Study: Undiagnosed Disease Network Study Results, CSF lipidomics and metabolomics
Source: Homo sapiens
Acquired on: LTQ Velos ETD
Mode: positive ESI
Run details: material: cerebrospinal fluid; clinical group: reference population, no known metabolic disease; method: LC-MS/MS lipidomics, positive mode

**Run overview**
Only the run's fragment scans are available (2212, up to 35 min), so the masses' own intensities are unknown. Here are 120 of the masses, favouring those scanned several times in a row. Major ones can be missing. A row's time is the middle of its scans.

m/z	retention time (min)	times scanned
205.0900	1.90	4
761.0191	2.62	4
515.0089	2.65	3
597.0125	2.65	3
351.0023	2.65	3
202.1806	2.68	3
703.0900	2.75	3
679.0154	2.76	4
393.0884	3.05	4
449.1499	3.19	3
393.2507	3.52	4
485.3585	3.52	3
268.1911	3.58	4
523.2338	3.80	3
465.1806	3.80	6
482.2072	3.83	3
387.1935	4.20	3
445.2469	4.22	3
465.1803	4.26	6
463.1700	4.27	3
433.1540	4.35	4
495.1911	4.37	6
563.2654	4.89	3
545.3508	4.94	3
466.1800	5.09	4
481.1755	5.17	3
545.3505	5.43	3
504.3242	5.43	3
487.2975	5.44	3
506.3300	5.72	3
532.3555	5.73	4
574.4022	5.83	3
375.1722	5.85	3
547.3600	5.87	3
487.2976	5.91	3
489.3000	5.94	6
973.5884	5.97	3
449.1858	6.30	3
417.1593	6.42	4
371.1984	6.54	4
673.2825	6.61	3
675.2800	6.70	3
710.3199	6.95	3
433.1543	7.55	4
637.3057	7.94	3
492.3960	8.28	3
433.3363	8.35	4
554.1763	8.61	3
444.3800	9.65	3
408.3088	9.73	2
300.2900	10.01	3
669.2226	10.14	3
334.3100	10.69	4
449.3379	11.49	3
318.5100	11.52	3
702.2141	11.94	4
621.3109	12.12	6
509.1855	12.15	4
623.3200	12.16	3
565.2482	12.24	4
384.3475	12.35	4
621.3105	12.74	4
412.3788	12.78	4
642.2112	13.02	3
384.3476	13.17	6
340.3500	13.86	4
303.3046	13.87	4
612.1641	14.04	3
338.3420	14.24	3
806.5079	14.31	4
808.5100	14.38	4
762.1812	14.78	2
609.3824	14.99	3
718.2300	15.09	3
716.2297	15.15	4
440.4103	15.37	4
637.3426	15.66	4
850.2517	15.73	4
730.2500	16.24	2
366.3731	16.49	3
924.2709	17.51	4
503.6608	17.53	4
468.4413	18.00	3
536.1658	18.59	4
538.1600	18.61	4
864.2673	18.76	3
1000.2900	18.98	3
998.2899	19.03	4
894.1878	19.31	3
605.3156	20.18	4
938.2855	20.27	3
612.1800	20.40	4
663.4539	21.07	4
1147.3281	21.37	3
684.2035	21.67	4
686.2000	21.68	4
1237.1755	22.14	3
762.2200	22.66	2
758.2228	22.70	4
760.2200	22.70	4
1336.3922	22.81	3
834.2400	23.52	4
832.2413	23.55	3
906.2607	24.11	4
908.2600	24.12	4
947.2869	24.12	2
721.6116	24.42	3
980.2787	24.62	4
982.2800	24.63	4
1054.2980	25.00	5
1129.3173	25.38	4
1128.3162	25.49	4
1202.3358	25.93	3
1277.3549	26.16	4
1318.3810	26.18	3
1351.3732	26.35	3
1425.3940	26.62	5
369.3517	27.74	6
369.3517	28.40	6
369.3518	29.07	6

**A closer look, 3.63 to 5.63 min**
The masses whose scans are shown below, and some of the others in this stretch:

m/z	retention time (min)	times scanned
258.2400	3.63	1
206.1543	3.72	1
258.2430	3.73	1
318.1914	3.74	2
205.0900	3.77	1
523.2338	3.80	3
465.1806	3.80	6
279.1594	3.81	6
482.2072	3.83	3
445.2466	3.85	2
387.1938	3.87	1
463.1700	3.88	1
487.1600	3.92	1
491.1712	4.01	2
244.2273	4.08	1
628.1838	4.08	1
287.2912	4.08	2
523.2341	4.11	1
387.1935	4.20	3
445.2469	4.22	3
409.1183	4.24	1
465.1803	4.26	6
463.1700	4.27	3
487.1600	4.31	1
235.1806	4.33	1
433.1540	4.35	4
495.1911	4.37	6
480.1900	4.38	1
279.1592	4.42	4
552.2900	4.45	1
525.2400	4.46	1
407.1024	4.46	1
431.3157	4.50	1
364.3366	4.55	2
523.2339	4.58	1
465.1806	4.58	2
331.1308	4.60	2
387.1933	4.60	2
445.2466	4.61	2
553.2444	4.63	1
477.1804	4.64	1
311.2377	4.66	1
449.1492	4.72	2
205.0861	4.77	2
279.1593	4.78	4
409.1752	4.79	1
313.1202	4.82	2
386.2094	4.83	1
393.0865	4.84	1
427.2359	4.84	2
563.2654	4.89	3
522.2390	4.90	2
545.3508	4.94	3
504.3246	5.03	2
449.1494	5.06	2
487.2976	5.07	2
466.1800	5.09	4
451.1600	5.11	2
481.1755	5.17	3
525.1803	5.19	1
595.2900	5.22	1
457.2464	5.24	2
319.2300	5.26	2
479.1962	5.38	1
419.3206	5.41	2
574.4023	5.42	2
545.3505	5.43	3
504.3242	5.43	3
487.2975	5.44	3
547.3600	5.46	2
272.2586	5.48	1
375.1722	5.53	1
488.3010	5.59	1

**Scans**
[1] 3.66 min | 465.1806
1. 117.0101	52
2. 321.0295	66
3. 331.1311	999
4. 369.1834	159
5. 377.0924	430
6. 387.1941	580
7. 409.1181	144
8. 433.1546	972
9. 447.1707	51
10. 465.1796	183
Neutral losses: CH4O to 433.1546, C4H8 to 409.1181. No confident formula. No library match.

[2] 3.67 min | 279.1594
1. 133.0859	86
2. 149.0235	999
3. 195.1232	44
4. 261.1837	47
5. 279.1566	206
Likely formula C16H22O4 ([M+H]+, ion C16H23O4+). Likely class: Benzene and substituted derivatives.
Peak formulas, by exact mass: 279.1566: C16H23O4+ precursor; 149.0235: C8H5O3+

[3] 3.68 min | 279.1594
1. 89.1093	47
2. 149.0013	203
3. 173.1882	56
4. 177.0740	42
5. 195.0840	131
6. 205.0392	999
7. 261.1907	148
The ion is C16H23O4+. A better scan would help confirm this. Much of the strong signal is not assigned to this ion.

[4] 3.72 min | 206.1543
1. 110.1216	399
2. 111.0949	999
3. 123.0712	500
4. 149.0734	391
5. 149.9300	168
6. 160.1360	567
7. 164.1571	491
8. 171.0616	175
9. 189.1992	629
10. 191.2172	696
Tentative composition C13H20NO+.

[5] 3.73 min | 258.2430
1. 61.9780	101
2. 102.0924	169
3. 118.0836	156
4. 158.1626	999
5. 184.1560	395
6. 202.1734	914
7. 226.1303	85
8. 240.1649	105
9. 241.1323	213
Tentative composition C15H32NO2+. Much of the strong signal is not assigned to this ion.

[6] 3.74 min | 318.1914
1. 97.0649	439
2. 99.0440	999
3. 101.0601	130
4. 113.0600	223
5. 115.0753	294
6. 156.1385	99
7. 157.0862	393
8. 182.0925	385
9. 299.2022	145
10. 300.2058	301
Tentative composition C15H28NO6+.
Peak formulas, by exact mass: 157.0862: C8H13O3+; 156.1385: C9H18NO+; 115.0753: C6H11O2+; 113.0600: C6H9O2+; 101.0601: C5H9O2+; 99.0440: C5H7O2+; 97.0649: C6H9O+

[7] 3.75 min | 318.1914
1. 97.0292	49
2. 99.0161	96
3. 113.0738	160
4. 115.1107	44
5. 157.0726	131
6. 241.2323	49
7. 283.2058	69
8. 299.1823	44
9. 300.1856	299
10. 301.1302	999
Tentative composition C15H28NO6+. A better scan would help confirm this. Much of the strong signal is not assigned to this ion.

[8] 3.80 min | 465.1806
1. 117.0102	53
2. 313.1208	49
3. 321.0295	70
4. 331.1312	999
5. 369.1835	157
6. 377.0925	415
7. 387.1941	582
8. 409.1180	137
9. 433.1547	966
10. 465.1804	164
Neutral losses: CH4O to 433.1547, C4H8 to 409.1180. No confident formula. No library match.

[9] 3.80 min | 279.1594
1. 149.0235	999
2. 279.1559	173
Tentatively Dibutyl phthalate, CCCCOC(=O)c1ccccc1C(=O)OCCCC or a related isomer (C16H22O4, [M+H]+).
Peak formulas, by exact mass: 149.0235: C8H5O3+

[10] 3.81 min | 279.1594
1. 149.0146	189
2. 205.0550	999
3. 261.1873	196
Tentative composition C16H23O4+. A better scan would help confirm this. Much of the strong signal is not assigned to this ion.

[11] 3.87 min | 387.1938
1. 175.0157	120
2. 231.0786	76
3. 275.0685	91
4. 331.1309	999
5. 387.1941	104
Neutral losses: C4H8 to 331.1309. Candidate ion formulas, none certain: C19H32O6P+ 0.35. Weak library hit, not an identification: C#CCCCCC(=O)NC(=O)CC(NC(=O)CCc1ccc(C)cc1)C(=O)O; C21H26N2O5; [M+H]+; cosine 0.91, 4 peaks.

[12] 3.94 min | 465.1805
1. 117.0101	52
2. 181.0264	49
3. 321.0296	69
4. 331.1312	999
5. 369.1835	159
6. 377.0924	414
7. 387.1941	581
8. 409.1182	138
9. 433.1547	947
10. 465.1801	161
Neutral losses: CH4O to 433.1547, C4H8 to 409.1182. Candidate ion formulas, none certain: C20H35O8P2+ 0.44. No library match.

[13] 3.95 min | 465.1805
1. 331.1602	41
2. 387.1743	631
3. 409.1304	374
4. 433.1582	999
Candidate ion formulas, none certain: C29H25N2O4+ 0.11. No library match.

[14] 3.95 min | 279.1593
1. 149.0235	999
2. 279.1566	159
Tentatively Dibutyl phthalate, CCCCOC(=O)c1ccccc1C(=O)OCCCC or a related isomer (C16H22O4, [M+H]+).
Peak formulas, by exact mass: 279.1566: C16H23O4+ precursor; 149.0235: C8H5O3+

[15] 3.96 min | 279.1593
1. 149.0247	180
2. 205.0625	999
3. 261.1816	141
The ion is C16H23O4+. A better scan would help confirm this. Much of the strong signal is not assigned to this ion.

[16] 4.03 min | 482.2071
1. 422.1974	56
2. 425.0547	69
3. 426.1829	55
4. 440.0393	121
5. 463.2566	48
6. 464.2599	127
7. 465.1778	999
Candidate ion formulas, none certain: C29H28N3O4+ 0.47; C25H32F3NO3P+ 0.15. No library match.

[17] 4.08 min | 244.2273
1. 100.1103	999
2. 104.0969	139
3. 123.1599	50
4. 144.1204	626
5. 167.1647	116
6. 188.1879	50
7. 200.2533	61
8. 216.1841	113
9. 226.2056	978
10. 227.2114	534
Tentative composition C14H30NO2+. Much of the strong signal is not assigned to this ion.

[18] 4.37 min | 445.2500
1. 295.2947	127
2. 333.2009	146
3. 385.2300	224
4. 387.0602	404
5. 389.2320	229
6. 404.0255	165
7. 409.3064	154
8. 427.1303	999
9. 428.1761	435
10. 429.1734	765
Neutral losses: C2H4O2 to 385.2300. No confident formula. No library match.

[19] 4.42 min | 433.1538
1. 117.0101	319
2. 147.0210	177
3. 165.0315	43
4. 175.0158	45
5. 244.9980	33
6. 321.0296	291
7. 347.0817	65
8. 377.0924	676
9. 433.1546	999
Tentative composition C19H31O7P2+.
Peak formulas, by exact mass: 433.1546: C19H31O7P2+ precursor; 377.0924: C15H23O7P2+ (loss of C4H8); 347.0817: C14H21O6P2+ (loss of C5H10O); 321.0296: C11H15O7P2+; 244.9980: C5H11O7P2+; 175.0158: C6H8O4P+; 165.0315: C5H10O4P+; 147.0210: C5H8O3P+
Ranked candidates for C19H30O7P2 [M+H]+: CC(C)(C)c1ccc(OP2(=O)OCC3(COP(=O)(O)C3)CO2)c(C(C)(C)C)c1 (in silico): 16%; other: 84%

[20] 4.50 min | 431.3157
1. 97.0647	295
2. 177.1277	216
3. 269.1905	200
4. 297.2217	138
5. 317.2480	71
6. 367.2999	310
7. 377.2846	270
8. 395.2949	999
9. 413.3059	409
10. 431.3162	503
C27H42O4, [M+H]+: OC(=O)C(C)CCCC(C)C1CCC2C3C(O)CC4=CC(=O)CCC4(C)C3CCC12C or an isomer (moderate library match).
Peak formulas, by exact mass: 431.3162: C27H43O4+ precursor; 413.3059: C27H41O3+ (loss of H2O); 395.2949: C27H39O2+ (loss of 2 H2O); 377.2846: C27H37O+ (loss of 3 H2O); 367.2999: C26H39O+ (loss of CH2O2 + H2O); 317.2480: C21H33O2+; 297.2217: C21H29O+; 269.1905: C19H25O+; 177.1277: C12H17O+; 97.0647: C6H9O+

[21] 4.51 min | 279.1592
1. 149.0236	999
C16H22O4, [M+H]+: Dibutyl phthalate or an isomer (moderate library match). CCCCOC(=O)c1ccccc1C(=O)OCCCC.
Peak formulas, by exact mass: 149.0236: C8H5O3+

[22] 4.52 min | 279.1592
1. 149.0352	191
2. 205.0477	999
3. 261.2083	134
The ion is C16H23O4+. A better scan would help confirm this. Much of the strong signal is not assigned to this ion.

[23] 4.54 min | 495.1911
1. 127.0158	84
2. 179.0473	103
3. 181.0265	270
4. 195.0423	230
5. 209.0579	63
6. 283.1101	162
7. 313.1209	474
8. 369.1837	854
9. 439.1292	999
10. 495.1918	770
Neutral losses: C4H8 to 439.1292. Candidate ion formulas, none certain: C21H37O9P2+ 0.22. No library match.

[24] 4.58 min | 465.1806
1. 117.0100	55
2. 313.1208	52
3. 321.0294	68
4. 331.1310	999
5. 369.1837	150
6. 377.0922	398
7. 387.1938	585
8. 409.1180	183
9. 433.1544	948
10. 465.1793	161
Neutral losses: CH4O to 433.1544, C4H8 to 409.1180. No confident formula. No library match.

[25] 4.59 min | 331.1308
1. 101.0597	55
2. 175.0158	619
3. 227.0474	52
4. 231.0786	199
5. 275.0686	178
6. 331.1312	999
Tentative composition C15H24O6P+.
Peak formulas, by exact mass: 331.1312: C15H24O6P+ precursor; 275.0686: C11H16O6P+ (loss of C4H8); 231.0786: C10H16O4P+; 227.0474: C10H12O4P+; 175.0158: C6H8O4P+; 101.0597: C5H9O2+
Ranked candidates for C15H23O6P [M+H]+: CCCCOP(=O)(OCC1(CO)COC1)Oc1ccccc1 (in silico): 15%; other: 85%

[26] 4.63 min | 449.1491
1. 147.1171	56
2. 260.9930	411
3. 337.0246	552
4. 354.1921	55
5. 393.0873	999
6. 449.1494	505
Neutral losses: C4H8 to 393.0873. Fragments with one fitting formula: 147.1171 C11H15+. No confident formula. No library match.

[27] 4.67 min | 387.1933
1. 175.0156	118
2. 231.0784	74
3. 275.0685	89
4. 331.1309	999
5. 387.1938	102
Neutral losses: C4H8 to 331.1309. Candidate ion formulas, none certain: C19H32O6P+ 0.36. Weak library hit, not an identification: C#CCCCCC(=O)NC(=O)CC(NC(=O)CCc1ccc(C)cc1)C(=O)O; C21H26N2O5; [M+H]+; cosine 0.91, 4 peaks.

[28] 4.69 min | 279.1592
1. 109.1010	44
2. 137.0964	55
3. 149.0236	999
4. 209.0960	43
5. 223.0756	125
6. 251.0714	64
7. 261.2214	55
Likely formula C16H22O4 ([M+H]+, ion C16H23O4+).
Peak formulas, by exact mass: 209.0960: C15H13O+; 149.0236: C8H5O3+; 137.0964: C9H13O+; 109.1010: C8H13+

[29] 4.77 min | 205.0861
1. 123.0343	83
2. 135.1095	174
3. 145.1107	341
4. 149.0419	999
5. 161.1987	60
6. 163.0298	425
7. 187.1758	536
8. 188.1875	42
Tentative composition C12H13O3+. A better scan would help confirm this. Much of the strong signal is not assigned to this ion.

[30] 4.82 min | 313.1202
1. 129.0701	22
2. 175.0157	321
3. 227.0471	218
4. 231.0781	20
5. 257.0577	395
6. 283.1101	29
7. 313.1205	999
Neutral losses: C4H8 to 257.0577. Fragments with one fitting formula: 129.0701 C10H9+. Candidate ion formulas, none certain: C15H22O5P+ 0.49; C20H18NaO2+ 0.13. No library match.

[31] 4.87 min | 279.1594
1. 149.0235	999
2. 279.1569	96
Tentatively Dibutyl phthalate, CCCCOC(=O)c1ccccc1C(=O)OCCCC or a related isomer (C16H22O4, [M+H]+).
Peak formulas, by exact mass: 279.1569: C16H23O4+ precursor; 149.0235: C8H5O3+

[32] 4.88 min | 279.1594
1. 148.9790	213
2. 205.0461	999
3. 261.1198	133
The ion is C16H23O4+. A better scan would help confirm this. Much of the strong signal is not assigned to this ion.

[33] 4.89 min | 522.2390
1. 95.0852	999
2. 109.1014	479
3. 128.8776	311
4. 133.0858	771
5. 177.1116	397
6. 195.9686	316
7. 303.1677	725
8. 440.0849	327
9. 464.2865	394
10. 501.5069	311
Tentative composition C32H32N3O4+. A better scan would help confirm this.

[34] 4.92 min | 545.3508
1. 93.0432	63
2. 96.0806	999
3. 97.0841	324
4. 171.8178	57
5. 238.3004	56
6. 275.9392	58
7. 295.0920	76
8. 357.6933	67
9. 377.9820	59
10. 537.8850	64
Tentative composition C31H50N2O4P+. This ion alone may not settle the call.
Peak formulas, by exact mass: 96.0806: C6H10N+

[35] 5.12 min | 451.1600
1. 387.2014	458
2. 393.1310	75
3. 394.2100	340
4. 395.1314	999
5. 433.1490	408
Neutral losses: H2O to 433.1490. Candidate ion formulas, none certain: C21H25F2N4O3S+ 0.11. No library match.

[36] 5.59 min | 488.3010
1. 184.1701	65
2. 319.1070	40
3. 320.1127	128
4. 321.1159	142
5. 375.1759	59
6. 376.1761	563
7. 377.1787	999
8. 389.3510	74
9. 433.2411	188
The ion is C29H44O4P+. The selected precursor is its M+1 isotope peak.

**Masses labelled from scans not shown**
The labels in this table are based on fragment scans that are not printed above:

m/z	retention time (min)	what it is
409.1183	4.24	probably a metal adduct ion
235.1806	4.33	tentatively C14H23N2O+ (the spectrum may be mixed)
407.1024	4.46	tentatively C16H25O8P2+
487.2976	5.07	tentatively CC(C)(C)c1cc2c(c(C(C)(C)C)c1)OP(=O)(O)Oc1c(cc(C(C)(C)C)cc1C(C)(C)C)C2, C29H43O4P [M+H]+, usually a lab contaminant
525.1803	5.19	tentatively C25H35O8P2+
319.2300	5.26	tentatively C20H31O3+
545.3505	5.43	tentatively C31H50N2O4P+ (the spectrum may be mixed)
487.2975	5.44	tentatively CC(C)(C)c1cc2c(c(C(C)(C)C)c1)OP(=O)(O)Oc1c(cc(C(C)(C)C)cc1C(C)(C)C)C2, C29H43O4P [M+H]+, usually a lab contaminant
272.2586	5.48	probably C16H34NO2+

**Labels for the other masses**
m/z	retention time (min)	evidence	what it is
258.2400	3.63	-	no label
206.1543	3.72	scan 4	tentatively C13H20NO+
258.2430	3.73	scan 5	tentatively C15H32NO2+ (the spectrum may be mixed)
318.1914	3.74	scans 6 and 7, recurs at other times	tentatively C15H28NO6+ (perhaps background, or a peak's tail)
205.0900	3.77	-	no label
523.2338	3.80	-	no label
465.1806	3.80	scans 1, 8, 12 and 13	no label
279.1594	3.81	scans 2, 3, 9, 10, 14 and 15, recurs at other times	tentatively Dibutyl phthalate or an isomer, C16H22O4 [M+H]+, usually a lab contaminant (perhaps background, or a peak's tail)
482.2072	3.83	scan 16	no label
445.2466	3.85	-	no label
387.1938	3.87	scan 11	no label
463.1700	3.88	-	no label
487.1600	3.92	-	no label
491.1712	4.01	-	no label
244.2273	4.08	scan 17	tentatively C14H30NO2+ (the spectrum may be mixed)
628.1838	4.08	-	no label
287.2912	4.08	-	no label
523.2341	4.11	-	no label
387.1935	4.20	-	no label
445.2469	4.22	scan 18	no label
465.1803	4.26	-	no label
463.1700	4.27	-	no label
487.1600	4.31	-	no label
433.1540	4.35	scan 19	tentatively C19H31O7P2+
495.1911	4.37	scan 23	no label
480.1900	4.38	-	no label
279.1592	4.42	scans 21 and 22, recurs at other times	tentatively Dibutyl phthalate or an isomer, C16H22O4 [M+H]+, usually a lab contaminant (perhaps background, or a peak's tail)
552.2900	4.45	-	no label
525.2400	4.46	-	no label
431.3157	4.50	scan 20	tentatively CC(CCCC(C)C1CCC2C3C(O)CC4=CC(=O)CCC4(C)C3CCC12C)C(=O)O or an isomer, C27H42O4 [M+H]+
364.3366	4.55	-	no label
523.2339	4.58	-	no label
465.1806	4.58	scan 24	no label
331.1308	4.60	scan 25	tentatively C15H24O6P+
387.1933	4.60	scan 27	no label
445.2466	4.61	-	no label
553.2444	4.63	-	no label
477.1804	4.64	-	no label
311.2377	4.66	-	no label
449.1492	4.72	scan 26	no label
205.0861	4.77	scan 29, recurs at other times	tentatively C12H13O3+ (the spectrum may be mixed) (perhaps background, or a peak's tail)
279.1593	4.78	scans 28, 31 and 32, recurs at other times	tentatively Dibutyl phthalate or an isomer, C16H22O4 [M+H]+, usually a lab contaminant (perhaps background, or a peak's tail)
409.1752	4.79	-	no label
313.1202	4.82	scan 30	no label
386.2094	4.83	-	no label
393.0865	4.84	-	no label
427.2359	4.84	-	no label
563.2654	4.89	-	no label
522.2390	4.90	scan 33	tentatively C32H32N3O4+
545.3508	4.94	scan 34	tentatively C31H50N2O4P+
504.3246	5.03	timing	probably [M+NH4]+ of the molecule that gives 487.2976 (C29H43O4P), usually a lab contaminant
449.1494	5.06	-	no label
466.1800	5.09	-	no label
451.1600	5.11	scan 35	no label
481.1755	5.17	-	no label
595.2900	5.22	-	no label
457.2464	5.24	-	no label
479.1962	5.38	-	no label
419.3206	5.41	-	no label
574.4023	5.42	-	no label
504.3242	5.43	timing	probably [M+NH4]+ of the molecule that gives 487.2975 (C29H43O4P), usually a lab contaminant
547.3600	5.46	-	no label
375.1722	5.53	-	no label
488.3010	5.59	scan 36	perhaps an isotope peak of C29H44O4P+

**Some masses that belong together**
- At 5.07 min, 2 masses probably come from one molecule, tentatively CC(C)(C)c1cc2c(c(C(C)(C)C)c1)OP(=O)(O)Oc1c(cc(C(C)(C)C)cc1C(C)(C)C)C2 (C29H43O4P), usually a lab contaminant: 487.2976 [M+H]+ and 504.3246 [M+NH4]+.
- At 5.44 min, 2 masses probably come from one molecule, tentatively CC(C)(C)c1cc2c(c(C(C)(C)C)c1)OP(=O)(O)Oc1c(cc(C(C)(C)C)cc1C(C)(C)C)C2 (C29H43O4P), usually a lab contaminant: 487.2975 [M+H]+ and 504.3242 [M+NH4]+.